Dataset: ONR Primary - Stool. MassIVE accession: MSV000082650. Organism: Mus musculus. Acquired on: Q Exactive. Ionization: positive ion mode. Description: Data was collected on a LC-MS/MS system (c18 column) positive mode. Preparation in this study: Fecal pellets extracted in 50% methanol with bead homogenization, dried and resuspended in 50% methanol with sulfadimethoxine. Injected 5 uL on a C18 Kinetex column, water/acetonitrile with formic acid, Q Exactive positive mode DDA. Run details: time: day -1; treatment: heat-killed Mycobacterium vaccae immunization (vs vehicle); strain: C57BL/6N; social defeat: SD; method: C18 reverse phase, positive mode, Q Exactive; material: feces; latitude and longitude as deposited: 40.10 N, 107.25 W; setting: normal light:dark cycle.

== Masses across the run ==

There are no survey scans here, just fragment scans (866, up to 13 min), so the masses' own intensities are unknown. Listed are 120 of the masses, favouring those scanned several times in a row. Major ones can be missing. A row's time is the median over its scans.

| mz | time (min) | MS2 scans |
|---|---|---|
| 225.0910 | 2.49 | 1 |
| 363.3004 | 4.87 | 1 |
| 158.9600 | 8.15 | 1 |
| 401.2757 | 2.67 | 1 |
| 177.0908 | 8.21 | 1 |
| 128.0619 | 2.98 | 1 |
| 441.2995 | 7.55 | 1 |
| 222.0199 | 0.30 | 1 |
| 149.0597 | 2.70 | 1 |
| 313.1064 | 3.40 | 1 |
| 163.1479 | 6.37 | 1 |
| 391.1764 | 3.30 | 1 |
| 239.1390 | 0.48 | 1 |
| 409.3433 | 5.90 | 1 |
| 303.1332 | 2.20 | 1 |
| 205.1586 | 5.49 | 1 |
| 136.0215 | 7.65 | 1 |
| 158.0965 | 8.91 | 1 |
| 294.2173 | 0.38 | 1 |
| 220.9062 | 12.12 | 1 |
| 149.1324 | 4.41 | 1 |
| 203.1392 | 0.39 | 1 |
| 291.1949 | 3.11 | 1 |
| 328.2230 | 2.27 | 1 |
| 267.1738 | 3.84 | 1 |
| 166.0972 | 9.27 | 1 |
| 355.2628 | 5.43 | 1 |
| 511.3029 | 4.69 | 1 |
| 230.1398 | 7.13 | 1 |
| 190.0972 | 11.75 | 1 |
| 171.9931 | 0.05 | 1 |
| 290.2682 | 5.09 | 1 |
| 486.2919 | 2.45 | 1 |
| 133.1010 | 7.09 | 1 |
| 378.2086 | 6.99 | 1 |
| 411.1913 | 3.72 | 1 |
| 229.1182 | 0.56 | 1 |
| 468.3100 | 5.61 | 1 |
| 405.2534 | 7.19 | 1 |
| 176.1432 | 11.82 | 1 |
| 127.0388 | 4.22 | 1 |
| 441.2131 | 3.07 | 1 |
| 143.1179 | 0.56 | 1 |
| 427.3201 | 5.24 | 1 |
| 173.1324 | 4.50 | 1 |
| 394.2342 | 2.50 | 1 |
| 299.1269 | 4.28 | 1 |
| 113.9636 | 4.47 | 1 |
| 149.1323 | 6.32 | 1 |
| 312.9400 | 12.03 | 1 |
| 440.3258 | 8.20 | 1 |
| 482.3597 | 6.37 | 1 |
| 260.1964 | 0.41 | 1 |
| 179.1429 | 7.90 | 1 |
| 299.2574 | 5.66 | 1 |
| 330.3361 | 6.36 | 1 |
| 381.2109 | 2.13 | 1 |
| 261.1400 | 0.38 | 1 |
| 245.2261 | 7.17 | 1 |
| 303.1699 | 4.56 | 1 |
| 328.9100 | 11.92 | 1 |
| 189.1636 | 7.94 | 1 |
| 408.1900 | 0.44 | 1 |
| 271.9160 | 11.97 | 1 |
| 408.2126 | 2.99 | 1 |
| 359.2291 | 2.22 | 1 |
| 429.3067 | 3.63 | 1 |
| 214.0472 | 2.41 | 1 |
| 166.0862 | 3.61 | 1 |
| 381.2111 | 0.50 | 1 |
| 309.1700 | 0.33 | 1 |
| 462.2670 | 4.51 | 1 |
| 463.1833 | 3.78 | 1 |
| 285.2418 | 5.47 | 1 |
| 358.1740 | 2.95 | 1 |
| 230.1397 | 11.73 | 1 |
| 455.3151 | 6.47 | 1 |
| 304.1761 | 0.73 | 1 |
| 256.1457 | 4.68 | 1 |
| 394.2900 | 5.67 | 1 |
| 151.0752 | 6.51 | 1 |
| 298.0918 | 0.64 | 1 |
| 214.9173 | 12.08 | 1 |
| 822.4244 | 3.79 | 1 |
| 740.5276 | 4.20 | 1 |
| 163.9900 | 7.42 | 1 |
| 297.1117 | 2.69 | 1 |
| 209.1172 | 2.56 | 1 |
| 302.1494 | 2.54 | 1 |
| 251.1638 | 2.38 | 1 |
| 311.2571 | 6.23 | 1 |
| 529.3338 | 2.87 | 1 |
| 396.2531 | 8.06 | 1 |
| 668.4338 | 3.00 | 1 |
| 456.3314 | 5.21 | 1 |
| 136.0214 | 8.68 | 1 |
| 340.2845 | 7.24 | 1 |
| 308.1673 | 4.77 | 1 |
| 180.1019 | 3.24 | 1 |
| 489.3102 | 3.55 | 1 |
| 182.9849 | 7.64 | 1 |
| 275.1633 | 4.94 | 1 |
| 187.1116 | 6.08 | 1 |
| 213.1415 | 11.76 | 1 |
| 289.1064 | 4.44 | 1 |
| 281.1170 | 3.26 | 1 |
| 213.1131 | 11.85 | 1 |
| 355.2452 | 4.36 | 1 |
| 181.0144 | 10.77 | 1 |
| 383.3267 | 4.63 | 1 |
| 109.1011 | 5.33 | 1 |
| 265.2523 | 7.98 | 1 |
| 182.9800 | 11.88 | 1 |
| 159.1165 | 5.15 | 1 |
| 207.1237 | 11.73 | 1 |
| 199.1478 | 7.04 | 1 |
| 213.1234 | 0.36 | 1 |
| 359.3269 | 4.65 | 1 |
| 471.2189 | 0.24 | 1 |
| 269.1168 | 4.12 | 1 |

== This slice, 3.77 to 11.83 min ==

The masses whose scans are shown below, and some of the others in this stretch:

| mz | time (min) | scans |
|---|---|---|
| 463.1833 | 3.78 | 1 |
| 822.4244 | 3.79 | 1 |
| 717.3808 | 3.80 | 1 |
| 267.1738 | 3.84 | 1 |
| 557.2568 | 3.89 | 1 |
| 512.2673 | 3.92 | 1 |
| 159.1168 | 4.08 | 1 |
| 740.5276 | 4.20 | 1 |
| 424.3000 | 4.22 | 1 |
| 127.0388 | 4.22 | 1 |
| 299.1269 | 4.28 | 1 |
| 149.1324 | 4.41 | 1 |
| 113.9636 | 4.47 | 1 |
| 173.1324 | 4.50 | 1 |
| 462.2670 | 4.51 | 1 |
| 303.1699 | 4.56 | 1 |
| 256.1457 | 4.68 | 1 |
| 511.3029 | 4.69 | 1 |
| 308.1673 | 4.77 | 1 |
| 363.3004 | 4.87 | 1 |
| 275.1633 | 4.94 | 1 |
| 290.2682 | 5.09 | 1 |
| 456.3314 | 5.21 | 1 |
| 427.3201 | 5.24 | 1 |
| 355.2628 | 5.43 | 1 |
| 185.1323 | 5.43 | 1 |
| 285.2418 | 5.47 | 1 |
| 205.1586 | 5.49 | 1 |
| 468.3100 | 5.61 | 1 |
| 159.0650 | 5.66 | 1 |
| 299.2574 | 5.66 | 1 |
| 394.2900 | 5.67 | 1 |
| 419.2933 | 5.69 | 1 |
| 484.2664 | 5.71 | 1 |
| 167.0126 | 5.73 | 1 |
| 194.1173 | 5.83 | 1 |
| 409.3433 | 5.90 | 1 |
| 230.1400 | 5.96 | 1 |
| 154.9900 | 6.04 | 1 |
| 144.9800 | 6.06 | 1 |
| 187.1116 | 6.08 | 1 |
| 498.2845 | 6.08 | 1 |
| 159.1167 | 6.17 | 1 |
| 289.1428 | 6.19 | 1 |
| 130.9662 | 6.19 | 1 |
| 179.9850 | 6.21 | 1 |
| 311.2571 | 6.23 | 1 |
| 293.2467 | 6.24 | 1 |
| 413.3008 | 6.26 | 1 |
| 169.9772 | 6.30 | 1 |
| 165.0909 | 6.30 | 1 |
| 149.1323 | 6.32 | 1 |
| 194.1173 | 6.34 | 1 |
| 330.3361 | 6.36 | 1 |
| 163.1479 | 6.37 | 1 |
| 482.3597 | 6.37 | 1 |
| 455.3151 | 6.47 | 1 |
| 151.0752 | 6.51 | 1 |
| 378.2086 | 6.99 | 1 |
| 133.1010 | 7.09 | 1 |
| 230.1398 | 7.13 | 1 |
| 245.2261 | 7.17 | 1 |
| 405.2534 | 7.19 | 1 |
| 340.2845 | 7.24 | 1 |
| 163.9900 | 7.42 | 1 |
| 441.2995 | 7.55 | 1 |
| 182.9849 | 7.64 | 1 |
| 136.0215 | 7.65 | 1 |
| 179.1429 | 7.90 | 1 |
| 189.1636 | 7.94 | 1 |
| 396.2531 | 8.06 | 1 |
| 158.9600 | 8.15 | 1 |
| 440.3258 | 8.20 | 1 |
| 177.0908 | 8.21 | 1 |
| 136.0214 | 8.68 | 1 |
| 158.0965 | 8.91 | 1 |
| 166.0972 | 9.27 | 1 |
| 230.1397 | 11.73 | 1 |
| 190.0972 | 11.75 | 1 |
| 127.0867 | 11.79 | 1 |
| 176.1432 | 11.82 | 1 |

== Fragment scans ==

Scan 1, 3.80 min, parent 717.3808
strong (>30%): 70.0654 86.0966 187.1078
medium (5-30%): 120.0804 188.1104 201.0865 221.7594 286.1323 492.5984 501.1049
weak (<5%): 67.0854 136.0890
By mass alone: 120.0804 C8H10N+, 86.0966 C5H12N+, 70.0654 C4H8N+. Often a marker: 86.0966 (leucine or isoleucine immonium), 70.0654 (proline immonium); isomers are possible. Formula: undetermined. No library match.

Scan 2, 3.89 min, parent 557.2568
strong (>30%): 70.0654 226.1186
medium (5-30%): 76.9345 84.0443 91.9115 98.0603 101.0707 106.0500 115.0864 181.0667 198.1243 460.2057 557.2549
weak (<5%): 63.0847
By mass alone: 115.0864 C5H11N2O+, 106.0500 C3H8NO3+, 101.0707 C4H9N2O+, 98.0603 C5H8NO+, 84.0443 C4H6NO+, 70.0654 C4H8N+. Often a marker: 70.0654 (proline immonium); isomers are possible. Formula: undetermined. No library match.

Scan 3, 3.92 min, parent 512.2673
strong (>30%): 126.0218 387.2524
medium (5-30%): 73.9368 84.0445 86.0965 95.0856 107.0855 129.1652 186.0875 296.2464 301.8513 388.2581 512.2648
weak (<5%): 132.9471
Best ion formula, uncertain: C26H42NO7S+. Estimated probability 0.63.
Peaks: 512.2648 C26H42NO7S+ precursor | 387.2524 C24H35O4+ | 126.0218 C2H8NO3S+ | 107.0855 C8H11+ | 95.0856 C7H11+ | 86.0965 C5H12N+ | 84.0445 C4H6NO+

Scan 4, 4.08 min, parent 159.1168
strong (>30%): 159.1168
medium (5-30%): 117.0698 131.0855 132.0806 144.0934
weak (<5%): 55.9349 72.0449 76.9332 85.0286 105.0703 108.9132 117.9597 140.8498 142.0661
Ion C12H15+, likely [M+H-H2O]+ of C12H16O; structure open. A better scan would help confirm this. Estimated probability 0.73.
Possible structures for C12H16O [M+H-H2O]+ (probability): 8% 1,6-dimethyl-3,4-dihydro-2H-naphthalen-1-ol, Cc1ccc2c(c1)CCCC2(C)O | 8% 4,6-dimethyl-1,2,3,4-tetrahydronaphthalen-1-ol, Cc1ccc2c(c1)C(C)CCC2O | 4% 2,2,4-trimethyl-1,3-dihydroinden-1-ol, Cc1cccc2c1CC(C)(C)C2O | 3% 2,2,6-trimethyl-1,3-dihydroinden-1-ol, Cc1ccc2c(c1)C(O)C(C)(C)C2 | 77% not listed
Peaks: 159.1168 C12H15+ precursor | 144.0934 C11H12+• | 131.0855 C10H11+ (C2H4 lost) | 117.0698 C9H9+ (C3H6 lost) | 105.0703 C8H9+ (C4H6 lost)

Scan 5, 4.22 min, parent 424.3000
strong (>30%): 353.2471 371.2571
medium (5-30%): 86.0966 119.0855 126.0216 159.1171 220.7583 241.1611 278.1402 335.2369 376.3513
By mass alone: 159.1171 C12H15+, 119.0855 C9H11+, 86.0966 C5H12N+. Formula: undetermined. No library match.

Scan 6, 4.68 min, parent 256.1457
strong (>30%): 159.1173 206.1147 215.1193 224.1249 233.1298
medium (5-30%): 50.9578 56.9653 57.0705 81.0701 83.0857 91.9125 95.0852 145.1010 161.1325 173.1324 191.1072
By mass alone: 173.1324 C13H17+, 161.1325 C12H17+, 159.1173 C12H15+, 145.1010 C11H13+, 95.0852 C7H11+, 83.0857 C6H11+, 81.0701 C6H9+, 57.0705 C4H9+. Formula: undetermined. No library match.

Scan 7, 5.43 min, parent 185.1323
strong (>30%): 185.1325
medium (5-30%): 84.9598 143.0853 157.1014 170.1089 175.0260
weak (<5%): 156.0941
Composition C14H17+; not identified further. Estimated probability 0.99.
Peaks: 185.1325 C14H17+ precursor | 170.1089 C13H14+• | 157.1014 C12H13+ (C2H4 lost) | 156.0941 C12H12+• | 143.0853 C11H11+ (C3H6 lost)

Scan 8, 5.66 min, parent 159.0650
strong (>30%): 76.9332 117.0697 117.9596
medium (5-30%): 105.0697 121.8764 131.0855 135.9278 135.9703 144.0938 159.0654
Likely inorganic or metal-containing ion. A better scan would help confirm this. Estimated probability 0.78.

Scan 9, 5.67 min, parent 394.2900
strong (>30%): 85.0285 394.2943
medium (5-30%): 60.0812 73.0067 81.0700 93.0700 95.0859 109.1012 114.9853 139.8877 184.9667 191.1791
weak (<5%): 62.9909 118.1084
By mass alone: 109.1012 C8H13+, 95.0859 C7H11+, 93.0700 C7H9+, 85.0285 C4H5O2+, 81.0700 C6H9+, 60.0812 C3H10N+. Often a marker: 85.0285 (the acylcarnitine marker); isomers are possible. Formula: undetermined. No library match.

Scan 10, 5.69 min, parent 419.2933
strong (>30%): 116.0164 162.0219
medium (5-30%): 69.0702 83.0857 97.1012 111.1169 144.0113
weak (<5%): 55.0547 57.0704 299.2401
Best ion formula, uncertain: C29H39O2+. A better scan would help confirm this. Much of the strong signal is not assigned to this ion.

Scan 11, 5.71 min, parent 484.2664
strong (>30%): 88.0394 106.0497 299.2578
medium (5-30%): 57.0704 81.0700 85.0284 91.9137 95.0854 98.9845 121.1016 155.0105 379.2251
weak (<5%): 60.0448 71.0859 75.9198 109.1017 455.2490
A weak lead: LPS 15:0, C21H42NO9P, [M+H]+. Estimated probability 0.58.
Peaks: 379.2251 C18H36O6P+ | 299.2578 C18H35O3+ | 155.0105 C3H8O5P+ | 121.1016 C9H13+ | 109.1017 C8H13+ | 106.0497 C3H8NO3+ | 98.9845 H4O4P+ | 95.0854 C7H11+ | 88.0394 C3H6NO2+ | 85.0284 C4H5O2+ | 81.0700 C6H9+ | 71.0859 C5H11+ | 57.0704 C4H9+

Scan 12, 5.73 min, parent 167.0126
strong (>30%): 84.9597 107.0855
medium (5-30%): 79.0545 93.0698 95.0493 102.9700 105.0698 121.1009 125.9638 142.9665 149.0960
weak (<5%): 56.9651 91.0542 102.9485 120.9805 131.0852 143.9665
Likely inorganic or metal-containing ion. A better scan would help confirm this. Estimated probability 0.78.

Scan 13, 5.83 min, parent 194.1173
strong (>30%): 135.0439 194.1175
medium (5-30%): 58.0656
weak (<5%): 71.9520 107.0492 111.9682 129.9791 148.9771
Tentatively (4-carboxyphenyl)methyl-trimethylazanium, C[N+](C)(C)Cc1ccc(C(=O)O)cc1 (C11H16NO2, [M]+). Estimated probability 0.58.
Possible structures for C11H16NO2 [M]+ (probability): 58% (4-carboxyphenyl)methyl-trimethylazanium, C[N+](C)(C)Cc1ccc(C(=O)O)cc1 | 6% (3-carboxyphenyl)methyl-trimethylazanium, C[N+](C)(C)Cc1cccc(C(=O)O)c1 | 36% not listed
Peaks: 194.1175 C11H16NO2+ precursor | 135.0439 C8H7O2+ (C3H9N lost) | 58.0656 C3H8N+

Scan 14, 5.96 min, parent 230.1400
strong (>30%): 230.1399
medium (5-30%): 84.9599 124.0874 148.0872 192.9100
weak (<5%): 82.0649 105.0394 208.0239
Best ion formula, uncertain: C12H16N5+. A better scan would help confirm this.

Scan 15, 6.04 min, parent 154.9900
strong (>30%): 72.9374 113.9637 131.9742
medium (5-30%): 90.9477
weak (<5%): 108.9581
Likely inorganic or metal-containing ion. Estimated probability 0.80.

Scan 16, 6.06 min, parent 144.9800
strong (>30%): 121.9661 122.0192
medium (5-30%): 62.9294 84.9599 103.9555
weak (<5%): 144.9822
Likely inorganic or metal-containing ion. Estimated probability 0.80.

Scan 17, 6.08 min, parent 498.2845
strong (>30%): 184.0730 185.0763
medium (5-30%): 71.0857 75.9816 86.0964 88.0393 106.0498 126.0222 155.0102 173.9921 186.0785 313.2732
A weak lead: LPS 16:0, C22H44NO9P, [M+H]+. Estimated probability 0.55.
Peaks: 313.2732 C19H37O3+ | 184.0730 C5H15NO4P+ | 155.0102 C3H8O5P+ | 106.0498 C3H8NO3+ | 88.0393 C3H6NO2+ | 86.0964 C5H12N+ | 71.0857 C5H11+

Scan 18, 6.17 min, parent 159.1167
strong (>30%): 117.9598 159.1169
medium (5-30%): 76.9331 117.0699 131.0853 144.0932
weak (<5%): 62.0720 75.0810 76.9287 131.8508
Composition C12H15+; not identified further. A better scan would help confirm this.

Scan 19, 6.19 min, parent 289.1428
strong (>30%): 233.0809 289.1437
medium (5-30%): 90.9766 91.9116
Composition C17H21O4+; not identified further. A better scan would help confirm this. Estimated probability 0.94.
Possible structures for C17H20O4 [M+H]+ (probability): 8% 2,6-dimethoxy-5-methyl-3-(3-methylbut-2-enyl)chromen-4-one, COc1ccc2oc(OC)c(CC=C(C)C)c(=O)c2c1C | 5% CCCc1cc(=O)oc2cc(O)c3c(c12)OC(C)(C)CC3 | 5% CCc1cc(=O)oc2c3c(cc(OC)c12)OC(C)(C)CC3 | 82% not listed
Peaks: 289.1437 C17H21O4+ precursor | 233.0809 C13H13O4+ (C4H8 lost)

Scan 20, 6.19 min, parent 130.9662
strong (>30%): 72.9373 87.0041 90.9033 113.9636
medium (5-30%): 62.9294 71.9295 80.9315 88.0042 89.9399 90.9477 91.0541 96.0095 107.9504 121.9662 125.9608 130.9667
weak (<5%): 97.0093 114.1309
Likely inorganic or metal-containing ion. Estimated probability 0.80.

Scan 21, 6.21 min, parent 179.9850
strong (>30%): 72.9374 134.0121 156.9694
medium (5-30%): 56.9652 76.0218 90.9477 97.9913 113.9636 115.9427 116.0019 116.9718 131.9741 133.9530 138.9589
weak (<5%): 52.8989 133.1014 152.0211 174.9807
Probably not a sample metabolite as such: iron adduct ion, FeC5H6N3O+. Estimated probability 0.94.

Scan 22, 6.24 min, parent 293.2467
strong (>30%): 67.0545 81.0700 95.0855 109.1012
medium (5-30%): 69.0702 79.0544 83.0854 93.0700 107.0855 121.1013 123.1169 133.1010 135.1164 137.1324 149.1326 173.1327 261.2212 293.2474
A weak lead: FA 18:3 methyl ester, C19H32O2, [M+H]+. Estimated probability 0.84.
Peaks: 293.2474 C19H33O2+ precursor | 261.2212 C18H29O+ (CH4O lost) | 149.1326 C11H17+ | 137.1324 C10H17+ | 135.1164 C10H15+ | 133.1010 C10H13+ | 123.1169 C9H15+ | 121.1013 C9H13+ | 109.1012 C8H13+ | 107.0855 C8H11+ | 95.0855 C7H11+ | 93.0700 C7H9+ | 83.0854 C6H11+ | 81.0700 C6H9+ | 79.0544 C6H7+ | 69.0702 C5H9+ | 67.0545 C5H7+

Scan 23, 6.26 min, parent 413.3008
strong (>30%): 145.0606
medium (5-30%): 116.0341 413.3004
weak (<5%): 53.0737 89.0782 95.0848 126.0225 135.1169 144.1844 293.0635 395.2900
Ion C22H41N2O5+, likely [M+H-H2O]+ of C22H42N2O6; structure open. Estimated probability 0.72. Likely class: Carboxylic acids and derivatives. A better scan would help confirm this.
Peaks: 413.3004 C22H41N2O5+ precursor | 145.0606 C5H9N2O3+ | 116.0341 C4H6NO3+

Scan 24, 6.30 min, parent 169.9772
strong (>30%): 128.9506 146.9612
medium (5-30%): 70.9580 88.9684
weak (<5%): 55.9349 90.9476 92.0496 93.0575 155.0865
Likely inorganic or metal-containing ion. Estimated probability 0.80.

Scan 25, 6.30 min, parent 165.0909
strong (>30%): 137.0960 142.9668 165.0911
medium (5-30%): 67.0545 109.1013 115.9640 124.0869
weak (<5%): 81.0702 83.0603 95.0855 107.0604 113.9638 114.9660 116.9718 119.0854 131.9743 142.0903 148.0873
Composition C10H13O2+; not identified further.

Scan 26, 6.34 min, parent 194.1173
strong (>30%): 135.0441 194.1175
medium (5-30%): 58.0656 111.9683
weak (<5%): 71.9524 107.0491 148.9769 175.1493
Tentatively (4-carboxyphenyl)methyl-trimethylazanium, C[N+](C)(C)Cc1ccc(C(=O)O)cc1 (C11H16NO2, [M]+). Estimated probability 0.58.
Possible structures for C11H16NO2 [M]+ (probability): 58% (4-carboxyphenyl)methyl-trimethylazanium, C[N+](C)(C)Cc1ccc(C(=O)O)cc1 | 6% (3-carboxyphenyl)methyl-trimethylazanium, C[N+](C)(C)Cc1cccc(C(=O)O)c1 | 36% not listed
Peaks: 194.1175 C11H16NO2+ precursor | 135.0441 C8H7O2+ (C3H9N lost) | 107.0491 C7H7O+ (C4H9NO lost) | 58.0656 C3H8N+

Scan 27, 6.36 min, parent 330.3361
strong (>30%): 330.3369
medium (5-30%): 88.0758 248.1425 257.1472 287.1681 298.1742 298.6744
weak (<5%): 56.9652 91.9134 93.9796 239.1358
Best ion formula, uncertain: C20H44NO2+. A better scan would help confirm this.

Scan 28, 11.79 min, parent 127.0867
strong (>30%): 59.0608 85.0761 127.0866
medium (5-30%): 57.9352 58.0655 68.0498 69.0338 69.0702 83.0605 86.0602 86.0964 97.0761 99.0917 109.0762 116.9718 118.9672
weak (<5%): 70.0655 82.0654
Ion C6H11N2O+, likely [M+H]+ of C6H10N2O; structure open. Estimated probability 0.89.
Possible structures for C6H10N2O [M+H]+ (probability): 45% 2,4-dimethyl-4,5-dihydro-1H-pyrimidin-6-one, CC1=NC(C)CC(=O)N1 | 6% 2-methyl-1,4,5,6-tetrahydro-1,3-diazepin-7-one, CC1=NCCCC(=O)N1 | 49% not listed
Peaks: 127.0866 C6H11N2O+ precursor | 109.0762 C6H9N2+ (H2O lost) | 99.0917 C5H11N2+ (CO lost) | 97.0761 C5H9N2+ (CH2O lost) | 86.0602 C4H8NO+ (C2H3N lost) | 85.0761 C4H9N2+ (C2H2O lost) | 83.0605 C4H7N2+ (C2H4O lost) | 82.0654 C5H8N+ (CH3NO lost) | 70.0655 C4H8N+ (C2H3NO lost) | 69.0702 C5H9+ (CH2N2O lost) | 69.0338 C4H5O+ (C2H6N2 lost) | 68.0498 C4H6N+ (C2H5NO lost) | 59.0608 C2H7N2+ (C4H4O lost) | 58.0655 C3H8N+ (C3H3NO lost)

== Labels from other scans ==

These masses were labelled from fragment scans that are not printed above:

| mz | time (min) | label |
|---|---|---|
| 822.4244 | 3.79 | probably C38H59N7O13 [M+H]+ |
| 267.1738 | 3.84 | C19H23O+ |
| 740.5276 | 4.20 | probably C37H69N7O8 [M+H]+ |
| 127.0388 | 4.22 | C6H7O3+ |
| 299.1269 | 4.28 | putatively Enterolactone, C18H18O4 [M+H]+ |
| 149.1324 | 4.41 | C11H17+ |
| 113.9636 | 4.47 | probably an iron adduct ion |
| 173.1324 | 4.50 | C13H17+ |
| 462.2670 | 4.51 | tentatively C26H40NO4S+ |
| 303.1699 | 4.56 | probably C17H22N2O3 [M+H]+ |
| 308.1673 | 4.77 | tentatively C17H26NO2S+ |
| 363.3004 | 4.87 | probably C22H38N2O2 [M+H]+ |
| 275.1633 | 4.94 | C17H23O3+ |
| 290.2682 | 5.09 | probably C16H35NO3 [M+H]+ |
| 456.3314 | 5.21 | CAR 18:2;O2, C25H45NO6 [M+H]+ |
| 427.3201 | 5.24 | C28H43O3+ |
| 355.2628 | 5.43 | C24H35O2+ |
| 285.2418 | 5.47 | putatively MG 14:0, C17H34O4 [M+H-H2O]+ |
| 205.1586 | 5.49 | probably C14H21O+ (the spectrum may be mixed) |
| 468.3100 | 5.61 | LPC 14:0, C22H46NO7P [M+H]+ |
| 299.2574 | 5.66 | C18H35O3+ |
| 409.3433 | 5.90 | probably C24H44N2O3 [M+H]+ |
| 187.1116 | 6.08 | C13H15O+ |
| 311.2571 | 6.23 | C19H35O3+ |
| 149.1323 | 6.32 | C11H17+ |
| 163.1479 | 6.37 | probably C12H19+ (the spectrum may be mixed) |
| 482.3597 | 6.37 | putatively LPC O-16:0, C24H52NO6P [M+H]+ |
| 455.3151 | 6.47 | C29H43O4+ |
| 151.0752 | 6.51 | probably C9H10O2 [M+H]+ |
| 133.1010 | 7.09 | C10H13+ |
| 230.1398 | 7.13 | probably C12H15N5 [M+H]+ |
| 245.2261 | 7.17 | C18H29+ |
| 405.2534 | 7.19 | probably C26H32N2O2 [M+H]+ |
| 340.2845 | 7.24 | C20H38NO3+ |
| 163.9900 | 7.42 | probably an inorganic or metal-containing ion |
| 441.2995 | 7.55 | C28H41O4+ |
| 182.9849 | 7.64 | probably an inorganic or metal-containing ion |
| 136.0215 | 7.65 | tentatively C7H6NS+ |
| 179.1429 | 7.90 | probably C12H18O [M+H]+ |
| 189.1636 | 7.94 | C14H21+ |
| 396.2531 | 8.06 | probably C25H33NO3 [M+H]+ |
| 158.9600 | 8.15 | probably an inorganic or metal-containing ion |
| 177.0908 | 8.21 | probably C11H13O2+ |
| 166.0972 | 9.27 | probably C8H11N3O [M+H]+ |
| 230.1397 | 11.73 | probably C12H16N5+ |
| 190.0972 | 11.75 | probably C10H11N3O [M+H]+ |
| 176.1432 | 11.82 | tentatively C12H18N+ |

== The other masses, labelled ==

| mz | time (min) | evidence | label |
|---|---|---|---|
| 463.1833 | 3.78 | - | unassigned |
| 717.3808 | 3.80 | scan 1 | unassigned |
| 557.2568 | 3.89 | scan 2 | unassigned |
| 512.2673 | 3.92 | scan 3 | tentatively C26H42NO7S+ |
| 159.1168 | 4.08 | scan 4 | probably C12H16O [M+H-H2O]+ |
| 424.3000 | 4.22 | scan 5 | unassigned |
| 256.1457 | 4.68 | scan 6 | unassigned |
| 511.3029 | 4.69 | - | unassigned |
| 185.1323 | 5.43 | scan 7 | C14H17+ |
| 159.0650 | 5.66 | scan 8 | probably an inorganic or metal-containing ion |
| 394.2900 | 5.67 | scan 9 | unassigned |
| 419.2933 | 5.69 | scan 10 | tentatively C29H39O2+ (the spectrum may be mixed) |
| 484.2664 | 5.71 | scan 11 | tentatively LPS 15:0, C21H42NO9P [M+H]+ |
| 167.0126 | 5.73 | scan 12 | probably an inorganic or metal-containing ion |
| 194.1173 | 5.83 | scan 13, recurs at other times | tentatively (4-carboxyphenyl)methyl-trimethylazanium, C11H16NO2 [M]+, usually a lab contaminant (perhaps background, or a peak's tail) |
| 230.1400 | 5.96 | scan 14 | tentatively C12H16N5+ |
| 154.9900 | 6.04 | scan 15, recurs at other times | probably an inorganic or metal-containing ion (perhaps background, or a peak's tail) |
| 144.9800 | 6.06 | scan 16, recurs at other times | probably an inorganic or metal-containing ion (perhaps background, or a peak's tail) |
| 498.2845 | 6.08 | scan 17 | tentatively LPS 16:0, C22H44NO9P [M+H]+ |
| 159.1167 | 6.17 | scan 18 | probably C12H15+ |
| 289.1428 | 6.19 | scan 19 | probably C17H21O4+ |
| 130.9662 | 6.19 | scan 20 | probably an inorganic or metal-containing ion |
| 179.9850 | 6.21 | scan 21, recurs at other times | probably an iron adduct ion (perhaps background, or a peak's tail) |
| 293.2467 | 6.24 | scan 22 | tentatively FA 18:3 methyl ester, C19H32O2 [M+H]+ |
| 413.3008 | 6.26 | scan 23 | probably C22H42N2O6 [M+H-H2O]+ |
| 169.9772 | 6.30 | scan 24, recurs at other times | probably an inorganic or metal-containing ion (perhaps background, or a peak's tail) |
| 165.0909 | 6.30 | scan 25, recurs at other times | probably C10H13O2+ (perhaps background, or a peak's tail) |
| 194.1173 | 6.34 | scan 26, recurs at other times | tentatively (4-carboxyphenyl)methyl-trimethylazanium, C11H16NO2 [M]+, usually a lab contaminant (perhaps background, or a peak's tail) |
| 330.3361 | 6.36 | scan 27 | tentatively C20H44NO2+ |
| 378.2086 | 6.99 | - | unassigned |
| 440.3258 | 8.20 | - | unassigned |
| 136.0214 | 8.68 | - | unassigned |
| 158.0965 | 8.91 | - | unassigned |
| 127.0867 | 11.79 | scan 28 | probably C6H10N2O [M+H]+ |